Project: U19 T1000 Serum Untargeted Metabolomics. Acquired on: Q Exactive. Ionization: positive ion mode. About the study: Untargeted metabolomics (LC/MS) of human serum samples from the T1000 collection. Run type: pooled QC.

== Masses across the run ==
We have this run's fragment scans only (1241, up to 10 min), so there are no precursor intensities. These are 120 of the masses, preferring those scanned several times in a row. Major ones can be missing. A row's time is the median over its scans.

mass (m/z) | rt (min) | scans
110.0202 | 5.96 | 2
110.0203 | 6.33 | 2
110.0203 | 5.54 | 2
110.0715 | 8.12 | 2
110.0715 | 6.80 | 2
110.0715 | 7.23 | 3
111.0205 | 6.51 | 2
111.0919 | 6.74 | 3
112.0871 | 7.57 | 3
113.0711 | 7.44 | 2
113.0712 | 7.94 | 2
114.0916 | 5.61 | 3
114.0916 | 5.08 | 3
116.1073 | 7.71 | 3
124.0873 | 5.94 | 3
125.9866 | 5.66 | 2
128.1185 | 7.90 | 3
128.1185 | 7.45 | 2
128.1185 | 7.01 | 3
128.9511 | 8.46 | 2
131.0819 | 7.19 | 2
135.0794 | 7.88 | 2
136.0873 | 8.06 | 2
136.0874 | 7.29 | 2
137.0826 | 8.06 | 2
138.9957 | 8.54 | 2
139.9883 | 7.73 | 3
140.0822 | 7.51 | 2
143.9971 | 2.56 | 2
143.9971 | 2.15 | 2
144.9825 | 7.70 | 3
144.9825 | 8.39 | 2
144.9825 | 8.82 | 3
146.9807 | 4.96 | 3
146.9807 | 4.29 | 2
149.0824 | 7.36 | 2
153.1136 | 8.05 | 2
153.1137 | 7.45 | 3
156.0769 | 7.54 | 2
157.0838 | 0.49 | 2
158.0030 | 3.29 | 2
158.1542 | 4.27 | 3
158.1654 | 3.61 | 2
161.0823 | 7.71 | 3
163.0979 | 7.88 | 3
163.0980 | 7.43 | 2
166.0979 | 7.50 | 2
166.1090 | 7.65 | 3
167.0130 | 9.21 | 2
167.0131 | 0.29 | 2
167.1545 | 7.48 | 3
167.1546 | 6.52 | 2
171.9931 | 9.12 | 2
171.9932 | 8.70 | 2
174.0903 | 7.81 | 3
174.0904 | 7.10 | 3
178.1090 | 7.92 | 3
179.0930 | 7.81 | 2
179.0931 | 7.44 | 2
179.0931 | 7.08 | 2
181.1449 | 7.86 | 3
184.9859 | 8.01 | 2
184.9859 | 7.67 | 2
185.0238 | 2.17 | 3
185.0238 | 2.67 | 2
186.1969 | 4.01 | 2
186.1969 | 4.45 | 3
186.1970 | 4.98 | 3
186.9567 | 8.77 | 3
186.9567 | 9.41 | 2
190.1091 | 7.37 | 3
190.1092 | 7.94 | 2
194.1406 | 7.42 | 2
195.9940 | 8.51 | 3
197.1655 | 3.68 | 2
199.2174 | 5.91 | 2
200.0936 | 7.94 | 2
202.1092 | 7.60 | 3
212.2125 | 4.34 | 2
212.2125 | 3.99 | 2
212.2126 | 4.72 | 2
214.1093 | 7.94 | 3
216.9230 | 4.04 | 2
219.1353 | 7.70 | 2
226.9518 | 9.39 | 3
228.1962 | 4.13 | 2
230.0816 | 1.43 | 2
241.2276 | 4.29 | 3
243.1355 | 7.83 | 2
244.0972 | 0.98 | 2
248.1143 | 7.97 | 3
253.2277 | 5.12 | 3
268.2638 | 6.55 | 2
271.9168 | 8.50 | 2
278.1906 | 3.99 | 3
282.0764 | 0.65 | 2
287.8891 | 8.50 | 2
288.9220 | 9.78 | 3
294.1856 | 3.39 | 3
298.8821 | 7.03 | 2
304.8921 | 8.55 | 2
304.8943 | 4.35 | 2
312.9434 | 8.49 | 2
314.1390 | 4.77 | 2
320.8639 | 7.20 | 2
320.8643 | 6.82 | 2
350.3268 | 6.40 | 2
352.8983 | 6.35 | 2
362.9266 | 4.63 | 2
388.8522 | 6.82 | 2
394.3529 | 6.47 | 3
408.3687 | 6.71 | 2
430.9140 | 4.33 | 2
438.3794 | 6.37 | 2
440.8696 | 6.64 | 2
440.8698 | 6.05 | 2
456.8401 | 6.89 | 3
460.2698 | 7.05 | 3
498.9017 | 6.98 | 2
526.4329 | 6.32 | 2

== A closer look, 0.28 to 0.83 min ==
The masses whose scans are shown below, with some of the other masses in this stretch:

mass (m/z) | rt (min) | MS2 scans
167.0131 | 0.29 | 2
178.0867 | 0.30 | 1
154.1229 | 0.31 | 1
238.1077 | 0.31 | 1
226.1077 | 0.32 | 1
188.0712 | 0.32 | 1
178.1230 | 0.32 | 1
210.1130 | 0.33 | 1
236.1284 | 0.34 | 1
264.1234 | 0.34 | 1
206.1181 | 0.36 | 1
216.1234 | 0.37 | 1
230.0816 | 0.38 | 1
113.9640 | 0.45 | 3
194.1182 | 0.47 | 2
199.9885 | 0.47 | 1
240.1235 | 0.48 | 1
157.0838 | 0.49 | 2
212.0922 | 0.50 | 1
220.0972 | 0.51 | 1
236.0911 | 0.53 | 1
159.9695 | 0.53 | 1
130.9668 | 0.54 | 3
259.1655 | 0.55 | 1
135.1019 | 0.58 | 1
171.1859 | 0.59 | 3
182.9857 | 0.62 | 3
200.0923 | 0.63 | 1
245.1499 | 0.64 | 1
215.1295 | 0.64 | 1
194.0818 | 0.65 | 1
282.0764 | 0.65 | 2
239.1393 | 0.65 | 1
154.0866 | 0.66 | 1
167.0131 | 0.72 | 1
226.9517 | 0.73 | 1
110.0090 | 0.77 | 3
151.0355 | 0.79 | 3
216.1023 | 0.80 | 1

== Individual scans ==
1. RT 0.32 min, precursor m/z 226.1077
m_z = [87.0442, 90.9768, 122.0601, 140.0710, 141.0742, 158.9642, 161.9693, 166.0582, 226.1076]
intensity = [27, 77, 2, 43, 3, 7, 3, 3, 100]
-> Tentative composition C11H16NO4+. This ion alone may not settle the call.

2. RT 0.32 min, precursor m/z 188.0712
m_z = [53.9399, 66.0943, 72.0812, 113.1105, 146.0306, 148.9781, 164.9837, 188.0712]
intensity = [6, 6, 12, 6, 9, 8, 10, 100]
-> Tentative composition C11H10NO2+. Possibly formed in the source.

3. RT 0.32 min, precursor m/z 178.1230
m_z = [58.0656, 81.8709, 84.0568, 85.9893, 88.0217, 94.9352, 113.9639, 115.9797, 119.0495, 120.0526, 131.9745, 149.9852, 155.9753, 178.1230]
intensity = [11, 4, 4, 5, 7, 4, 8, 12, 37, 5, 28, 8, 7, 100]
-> The ion is C11H16NO+.

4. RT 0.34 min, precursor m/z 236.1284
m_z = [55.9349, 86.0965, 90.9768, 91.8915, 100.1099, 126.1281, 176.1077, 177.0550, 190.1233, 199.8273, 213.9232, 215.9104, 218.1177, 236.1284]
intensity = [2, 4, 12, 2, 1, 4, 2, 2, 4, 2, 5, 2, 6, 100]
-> Tentative composition C13H18NO3+. This spectrum alone may not be enough to confirm it.

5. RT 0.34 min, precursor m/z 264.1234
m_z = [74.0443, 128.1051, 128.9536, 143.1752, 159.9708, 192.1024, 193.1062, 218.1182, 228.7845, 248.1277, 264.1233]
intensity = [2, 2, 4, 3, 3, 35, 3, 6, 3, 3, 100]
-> The ion is C14H18NO4+. This scan alone may not settle the call. Confidence 0.92.
Peak formulas, by exact mass:
- 264.1233 = precursor
- 218.1182 = C13H16NO2+
- 192.1024 = C11H14NO2+

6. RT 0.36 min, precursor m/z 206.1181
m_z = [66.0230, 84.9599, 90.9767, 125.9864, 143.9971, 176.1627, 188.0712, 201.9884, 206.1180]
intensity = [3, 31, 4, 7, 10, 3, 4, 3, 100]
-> The ion is C12H16NO2+. This ion alone may not settle the call.

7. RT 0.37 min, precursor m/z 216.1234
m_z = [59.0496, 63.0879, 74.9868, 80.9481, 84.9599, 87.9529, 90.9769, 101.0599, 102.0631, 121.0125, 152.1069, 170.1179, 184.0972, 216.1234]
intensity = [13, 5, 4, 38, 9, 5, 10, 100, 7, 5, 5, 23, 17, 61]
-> [M+H]+ of C10H17NO4; best candidate, uncertain: 1-(4-methoxy-4-oxobutyl)pyrrolidine-2-carboxylic acid, COC(=O)CCCN1CCCC1C(=O)O. Confidence 0.64. Class: Carboxylic acids and derivatives.
Candidates for C10H17NO4 [M+H]+, with the chance of each:
- 1-(4-methoxy-4-oxobutyl)pyrrolidine-2-carboxylic acid, COC(=O)CCCN1CCCC1C(=O)O: 64%
- other: 36%
Peak formulas, by exact mass:
- 216.1234 = precursor
- 184.0972 = C9H14NO3+
- 170.1179 = C9H16NO2+
- 152.1069 = C9H14NO+
- 101.0599 = C5H9O2+
- 59.0496 = C3H7O+

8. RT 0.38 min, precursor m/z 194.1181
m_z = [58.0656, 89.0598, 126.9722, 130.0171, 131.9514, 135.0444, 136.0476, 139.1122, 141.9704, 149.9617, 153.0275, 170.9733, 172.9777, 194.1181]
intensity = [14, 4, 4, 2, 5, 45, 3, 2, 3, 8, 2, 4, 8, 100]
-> Tentative composition C11H16NO2+. Confidence 0.66.
Candidates for C11H16NO2 [M]+, with the chance of each:
- (3-carboxyphenyl)methyl-trimethylazanium, C[N+](C)(C)Cc1cccc(C(=O)O)c1: 40%
- (4-carboxyphenyl)methyl-trimethylazanium, C[N+](C)(C)Cc1ccc(C(=O)O)cc1: 5%
- other: 55%
Peak formulas, by exact mass:
- 194.1181 = precursor
- 139.1122 = C9H15O+
- 135.0444 = C8H7O2+
- 58.0656 = C3H8N+

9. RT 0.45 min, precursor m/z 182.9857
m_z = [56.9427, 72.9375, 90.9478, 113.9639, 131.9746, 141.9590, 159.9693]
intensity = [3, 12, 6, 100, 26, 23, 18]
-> Likely inorganic or metal-containing ion. Confidence 0.80.

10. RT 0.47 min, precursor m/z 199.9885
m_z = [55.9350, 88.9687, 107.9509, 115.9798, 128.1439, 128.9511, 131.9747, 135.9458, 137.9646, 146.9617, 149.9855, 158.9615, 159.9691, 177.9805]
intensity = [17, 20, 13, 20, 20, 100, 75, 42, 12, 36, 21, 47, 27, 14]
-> Likely inorganic or metal-containing ion. Confidence 0.80.

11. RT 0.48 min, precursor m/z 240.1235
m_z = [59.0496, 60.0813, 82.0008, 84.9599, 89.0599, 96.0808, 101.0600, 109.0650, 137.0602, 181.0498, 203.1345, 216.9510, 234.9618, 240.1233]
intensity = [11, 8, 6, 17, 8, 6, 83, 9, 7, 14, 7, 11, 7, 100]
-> Tentative composition C12H18NO4+. Confidence 0.86.
Peak formulas, by exact mass:
- 240.1233 = precursor
- 181.0498 = C9H9O4+
- 137.0602 = C8H9O2+
- 109.0650 = C7H9O+
- 101.0600 = C5H9O2+
- 96.0808 = C6H10N+
- 89.0599 = C4H9O2+
- 60.0813 = C3H10N+
- 59.0496 = C3H7O+

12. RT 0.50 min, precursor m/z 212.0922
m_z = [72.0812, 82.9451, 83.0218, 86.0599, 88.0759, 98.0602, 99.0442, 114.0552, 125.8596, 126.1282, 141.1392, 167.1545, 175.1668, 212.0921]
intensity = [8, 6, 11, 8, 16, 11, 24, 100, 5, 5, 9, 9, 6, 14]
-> The ion is C10H14NO4+. This scan alone may not settle the call. Confidence 0.97.
Peak formulas, by exact mass:
- 212.0921 = precursor
- 114.0552 = C5H8NO2+
- 99.0442 = C5H7O2+
- 98.0602 = C5H8NO+
- 88.0759 = C4H10NO+
- 86.0599 = C4H8NO+
- 72.0812 = C4H10N+

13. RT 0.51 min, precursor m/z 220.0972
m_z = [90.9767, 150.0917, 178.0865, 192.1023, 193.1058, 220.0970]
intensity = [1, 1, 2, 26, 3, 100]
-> Tentative composition C12H14NO3+. Confidence 0.83.
Peak formulas, by exact mass:
- 220.0970 = precursor
- 192.1023 = C11H14NO2+
- 178.0865 = C10H12NO2+

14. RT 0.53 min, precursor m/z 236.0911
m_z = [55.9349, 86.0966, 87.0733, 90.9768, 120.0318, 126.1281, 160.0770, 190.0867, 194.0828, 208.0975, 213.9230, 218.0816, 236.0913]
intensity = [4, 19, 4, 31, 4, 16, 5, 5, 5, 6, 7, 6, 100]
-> Precursor loses H2O to 218.0816, CH2O2 to 190.0867. Fragments with one fitting formula: 86.0966 C5H12N+. No confident formula. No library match.

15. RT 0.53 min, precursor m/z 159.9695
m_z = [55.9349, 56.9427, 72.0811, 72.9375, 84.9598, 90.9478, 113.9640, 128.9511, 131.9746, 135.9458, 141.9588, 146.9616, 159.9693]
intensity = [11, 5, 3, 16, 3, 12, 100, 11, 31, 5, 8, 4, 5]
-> Likely inorganic or metal-containing ion. Confidence 0.80.

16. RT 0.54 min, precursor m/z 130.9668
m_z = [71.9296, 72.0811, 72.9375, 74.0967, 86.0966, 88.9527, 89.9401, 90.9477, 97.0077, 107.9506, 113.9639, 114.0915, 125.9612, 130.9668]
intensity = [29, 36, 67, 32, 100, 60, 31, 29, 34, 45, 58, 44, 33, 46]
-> Probably not a sample metabolite as such: iron adduct ion, FeC2H5NO2+. Confidence 0.97.

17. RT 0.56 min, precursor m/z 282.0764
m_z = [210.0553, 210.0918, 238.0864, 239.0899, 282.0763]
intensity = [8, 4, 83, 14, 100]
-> Ion C16H12NO4+, likely [M+H]+ of C16H11NO4; structure open. Confidence 0.82.
Peak formulas, by exact mass:
- 282.0763 = precursor
- 238.0864 = C15H12NO2+
- 210.0918 = C14H12NO+
- 210.0553 = C13H8NO2+

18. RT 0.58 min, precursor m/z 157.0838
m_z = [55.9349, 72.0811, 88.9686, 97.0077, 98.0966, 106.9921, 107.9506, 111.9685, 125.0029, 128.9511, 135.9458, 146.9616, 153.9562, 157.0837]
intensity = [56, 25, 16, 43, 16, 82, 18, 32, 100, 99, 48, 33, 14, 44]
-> The ion is C6H14NaO3+. This ion alone may not settle the call. Much of the strong signal is not assigned to this ion.

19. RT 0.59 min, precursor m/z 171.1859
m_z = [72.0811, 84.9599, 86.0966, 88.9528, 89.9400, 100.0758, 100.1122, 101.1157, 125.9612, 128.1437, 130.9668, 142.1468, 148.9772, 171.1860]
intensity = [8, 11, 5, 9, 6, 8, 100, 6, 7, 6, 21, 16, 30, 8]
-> Ion C10H23N2+, likely [M+H]+ of C10H22N2; structure open. Confidence 0.86.
Candidates for C10H22N2 [M+H]+, with the chance of each:
- N,N,N',N'-tetraethylethene-1,2-diamine, CCN(C=CN(CC)CC)CC: 17%
- other: 83%
Peak formulas, by exact mass:
- 171.1860 = precursor
- 128.1437 = C8H18N+
- 100.1122 = C6H14N+
- 86.0966 = C5H12N+
- 72.0811 = C4H10N+

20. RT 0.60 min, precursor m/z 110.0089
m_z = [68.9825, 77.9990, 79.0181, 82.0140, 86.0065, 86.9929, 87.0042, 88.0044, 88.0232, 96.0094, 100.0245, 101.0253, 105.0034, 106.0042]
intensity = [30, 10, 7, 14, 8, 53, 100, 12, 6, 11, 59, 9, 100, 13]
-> Probably not a sample metabolite as such: magnesium adduct ion, MgC3H4NO2+. Confidence 0.96.

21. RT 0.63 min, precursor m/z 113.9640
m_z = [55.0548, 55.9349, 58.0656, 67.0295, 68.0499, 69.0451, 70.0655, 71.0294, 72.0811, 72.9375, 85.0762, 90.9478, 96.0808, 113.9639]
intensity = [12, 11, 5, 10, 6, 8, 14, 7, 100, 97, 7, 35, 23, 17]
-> Probably not a sample metabolite as such: iron adduct ion, FeC2H4NO+. This scan alone may not settle the call. Confidence 0.95.

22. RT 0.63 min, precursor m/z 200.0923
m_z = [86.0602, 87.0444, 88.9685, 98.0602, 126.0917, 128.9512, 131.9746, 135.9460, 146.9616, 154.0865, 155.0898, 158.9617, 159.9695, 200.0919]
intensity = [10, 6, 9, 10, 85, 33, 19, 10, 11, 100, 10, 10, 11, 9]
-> Ion C9H14NO4+, likely [M+H]+ of C9H13NO4; structure open. Confidence 0.74.
Candidates for C9H13NO4 [M+H]+, with the chance of each:
- 4-(2,6-dioxopiperidin-1-yl)butanoic acid, O=C(O)CCCN1C(=O)CCCC1=O: 12%
- other: 88%
Peak formulas, by exact mass:
- 200.0919 = precursor
- 154.0865 = C8H12NO2+
- 126.0917 = C7H12NO+
- 98.0602 = C5H8NO+
- 87.0444 = C4H7O2+
- 86.0602 = C4H8NO+

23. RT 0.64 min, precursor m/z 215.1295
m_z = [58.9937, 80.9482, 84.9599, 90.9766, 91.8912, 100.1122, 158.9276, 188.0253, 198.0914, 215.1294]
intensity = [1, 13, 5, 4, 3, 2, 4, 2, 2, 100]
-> Likely inorganic or metal-containing ion. Confidence 0.80.

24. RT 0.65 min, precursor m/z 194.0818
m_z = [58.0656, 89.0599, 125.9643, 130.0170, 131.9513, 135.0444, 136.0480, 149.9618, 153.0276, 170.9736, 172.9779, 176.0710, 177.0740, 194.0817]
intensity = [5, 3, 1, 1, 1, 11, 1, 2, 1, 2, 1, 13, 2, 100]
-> Tentative composition C10H12NO3+. Confidence 0.53.
Peak formulas, by exact mass:
- 194.0817 = precursor
- 176.0710 = C10H10NO2+
- 135.0444 = C8H7O2+
- 89.0599 = C4H9O2+
- 58.0656 = C3H8N+

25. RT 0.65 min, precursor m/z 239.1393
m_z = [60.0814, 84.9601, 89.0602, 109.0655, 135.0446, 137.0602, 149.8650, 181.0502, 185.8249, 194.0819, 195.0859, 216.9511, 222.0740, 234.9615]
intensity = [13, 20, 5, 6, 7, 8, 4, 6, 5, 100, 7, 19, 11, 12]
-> Tentative composition C12H19N2O3+. This scan alone may not settle the call. Confidence 0.88.
Peak formulas, by exact mass:
- 194.0819 = C10H12NO3+
- 137.0602 = C8H9O2+
- 135.0446 = C8H7O2+
- 109.0655 = C7H9O+
- 60.0814 = C3H10N+

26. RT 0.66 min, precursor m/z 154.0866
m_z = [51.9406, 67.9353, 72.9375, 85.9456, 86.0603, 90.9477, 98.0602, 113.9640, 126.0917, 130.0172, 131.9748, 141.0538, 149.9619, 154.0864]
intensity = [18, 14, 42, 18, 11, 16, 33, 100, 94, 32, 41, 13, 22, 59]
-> Tentative composition C8H12NO2+. This ion alone may not settle the call. Much of the strong signal is not assigned to this ion.

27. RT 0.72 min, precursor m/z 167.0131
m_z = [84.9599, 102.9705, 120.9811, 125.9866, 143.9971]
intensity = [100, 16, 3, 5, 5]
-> Likely inorganic or metal-containing ion. Confidence 0.80.

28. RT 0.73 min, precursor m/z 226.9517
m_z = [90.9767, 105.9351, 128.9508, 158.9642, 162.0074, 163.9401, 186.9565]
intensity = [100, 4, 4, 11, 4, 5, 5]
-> Likely salt cluster ion. Confidence 0.80.

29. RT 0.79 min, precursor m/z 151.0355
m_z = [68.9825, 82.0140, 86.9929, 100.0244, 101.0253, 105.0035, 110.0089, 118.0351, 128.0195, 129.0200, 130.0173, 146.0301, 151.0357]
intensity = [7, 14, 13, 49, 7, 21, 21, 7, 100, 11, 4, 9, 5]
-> Probably not a sample metabolite as such: magnesium adduct ion, MgC5H7N2O2+. Confidence 0.79.

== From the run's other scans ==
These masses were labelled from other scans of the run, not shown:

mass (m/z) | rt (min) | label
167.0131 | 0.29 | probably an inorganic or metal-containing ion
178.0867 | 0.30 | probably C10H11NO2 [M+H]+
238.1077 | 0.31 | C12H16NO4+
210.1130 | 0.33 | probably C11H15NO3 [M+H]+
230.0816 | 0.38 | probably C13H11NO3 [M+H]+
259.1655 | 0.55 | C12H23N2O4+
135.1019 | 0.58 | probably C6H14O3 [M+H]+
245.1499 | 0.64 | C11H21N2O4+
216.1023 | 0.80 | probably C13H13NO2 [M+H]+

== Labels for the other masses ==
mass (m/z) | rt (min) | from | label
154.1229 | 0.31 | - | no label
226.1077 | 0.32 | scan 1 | tentatively C11H16NO4+
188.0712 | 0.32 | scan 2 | tentatively C11H10NO2+
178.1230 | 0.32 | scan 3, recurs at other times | probably C11H16NO+ (perhaps background, or a peak's tail)
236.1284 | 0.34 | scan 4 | tentatively C13H18NO3+
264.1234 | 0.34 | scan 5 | probably C14H18NO4+
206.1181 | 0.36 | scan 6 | probably C12H16NO2+
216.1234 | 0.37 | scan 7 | tentatively 1-(4-methoxy-4-oxobutyl)pyrrolidine-2-carboxylic acid, C10H17NO4 [M+H]+
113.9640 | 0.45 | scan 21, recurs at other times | probably an iron adduct ion (perhaps background, or a peak's tail)
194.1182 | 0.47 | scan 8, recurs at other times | tentatively C11H16NO2+ (perhaps background, or a peak's tail)
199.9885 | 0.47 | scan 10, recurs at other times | probably an inorganic or metal-containing ion (perhaps background, or a peak's tail)
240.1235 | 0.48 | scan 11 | tentatively C12H18NO4+
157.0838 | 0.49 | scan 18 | probably C6H14NaO3+ (the spectrum may be mixed)
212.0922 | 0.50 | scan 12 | probably C10H14NO4+
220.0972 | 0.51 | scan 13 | tentatively C12H14NO3+
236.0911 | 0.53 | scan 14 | no label
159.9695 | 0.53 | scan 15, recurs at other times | probably an inorganic or metal-containing ion (perhaps background, or a peak's tail)
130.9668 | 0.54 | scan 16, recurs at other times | probably an iron adduct ion (perhaps background, or a peak's tail)
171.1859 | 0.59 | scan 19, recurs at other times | probably C10H22N2 [M+H]+ (perhaps background, or a peak's tail)
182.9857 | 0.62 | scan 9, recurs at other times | probably an inorganic or metal-containing ion (perhaps background, or a peak's tail)
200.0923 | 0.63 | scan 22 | probably C9H13NO4 [M+H]+
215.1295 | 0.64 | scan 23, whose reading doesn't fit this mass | no label
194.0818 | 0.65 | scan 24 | tentatively C10H12NO3+
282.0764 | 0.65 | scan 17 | probably C16H11NO4 [M+H]+
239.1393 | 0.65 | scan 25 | tentatively C12H19N2O3+
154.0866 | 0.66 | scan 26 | tentatively C8H12NO2+ (the spectrum may be mixed)
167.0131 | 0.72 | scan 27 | probably an inorganic or metal-containing ion
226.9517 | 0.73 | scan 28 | probably a salt cluster ion
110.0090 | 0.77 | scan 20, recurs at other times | probably a magnesium adduct ion (perhaps background, or a peak's tail)
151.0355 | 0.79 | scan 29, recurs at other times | probably a magnesium adduct ion (perhaps background, or a peak's tail)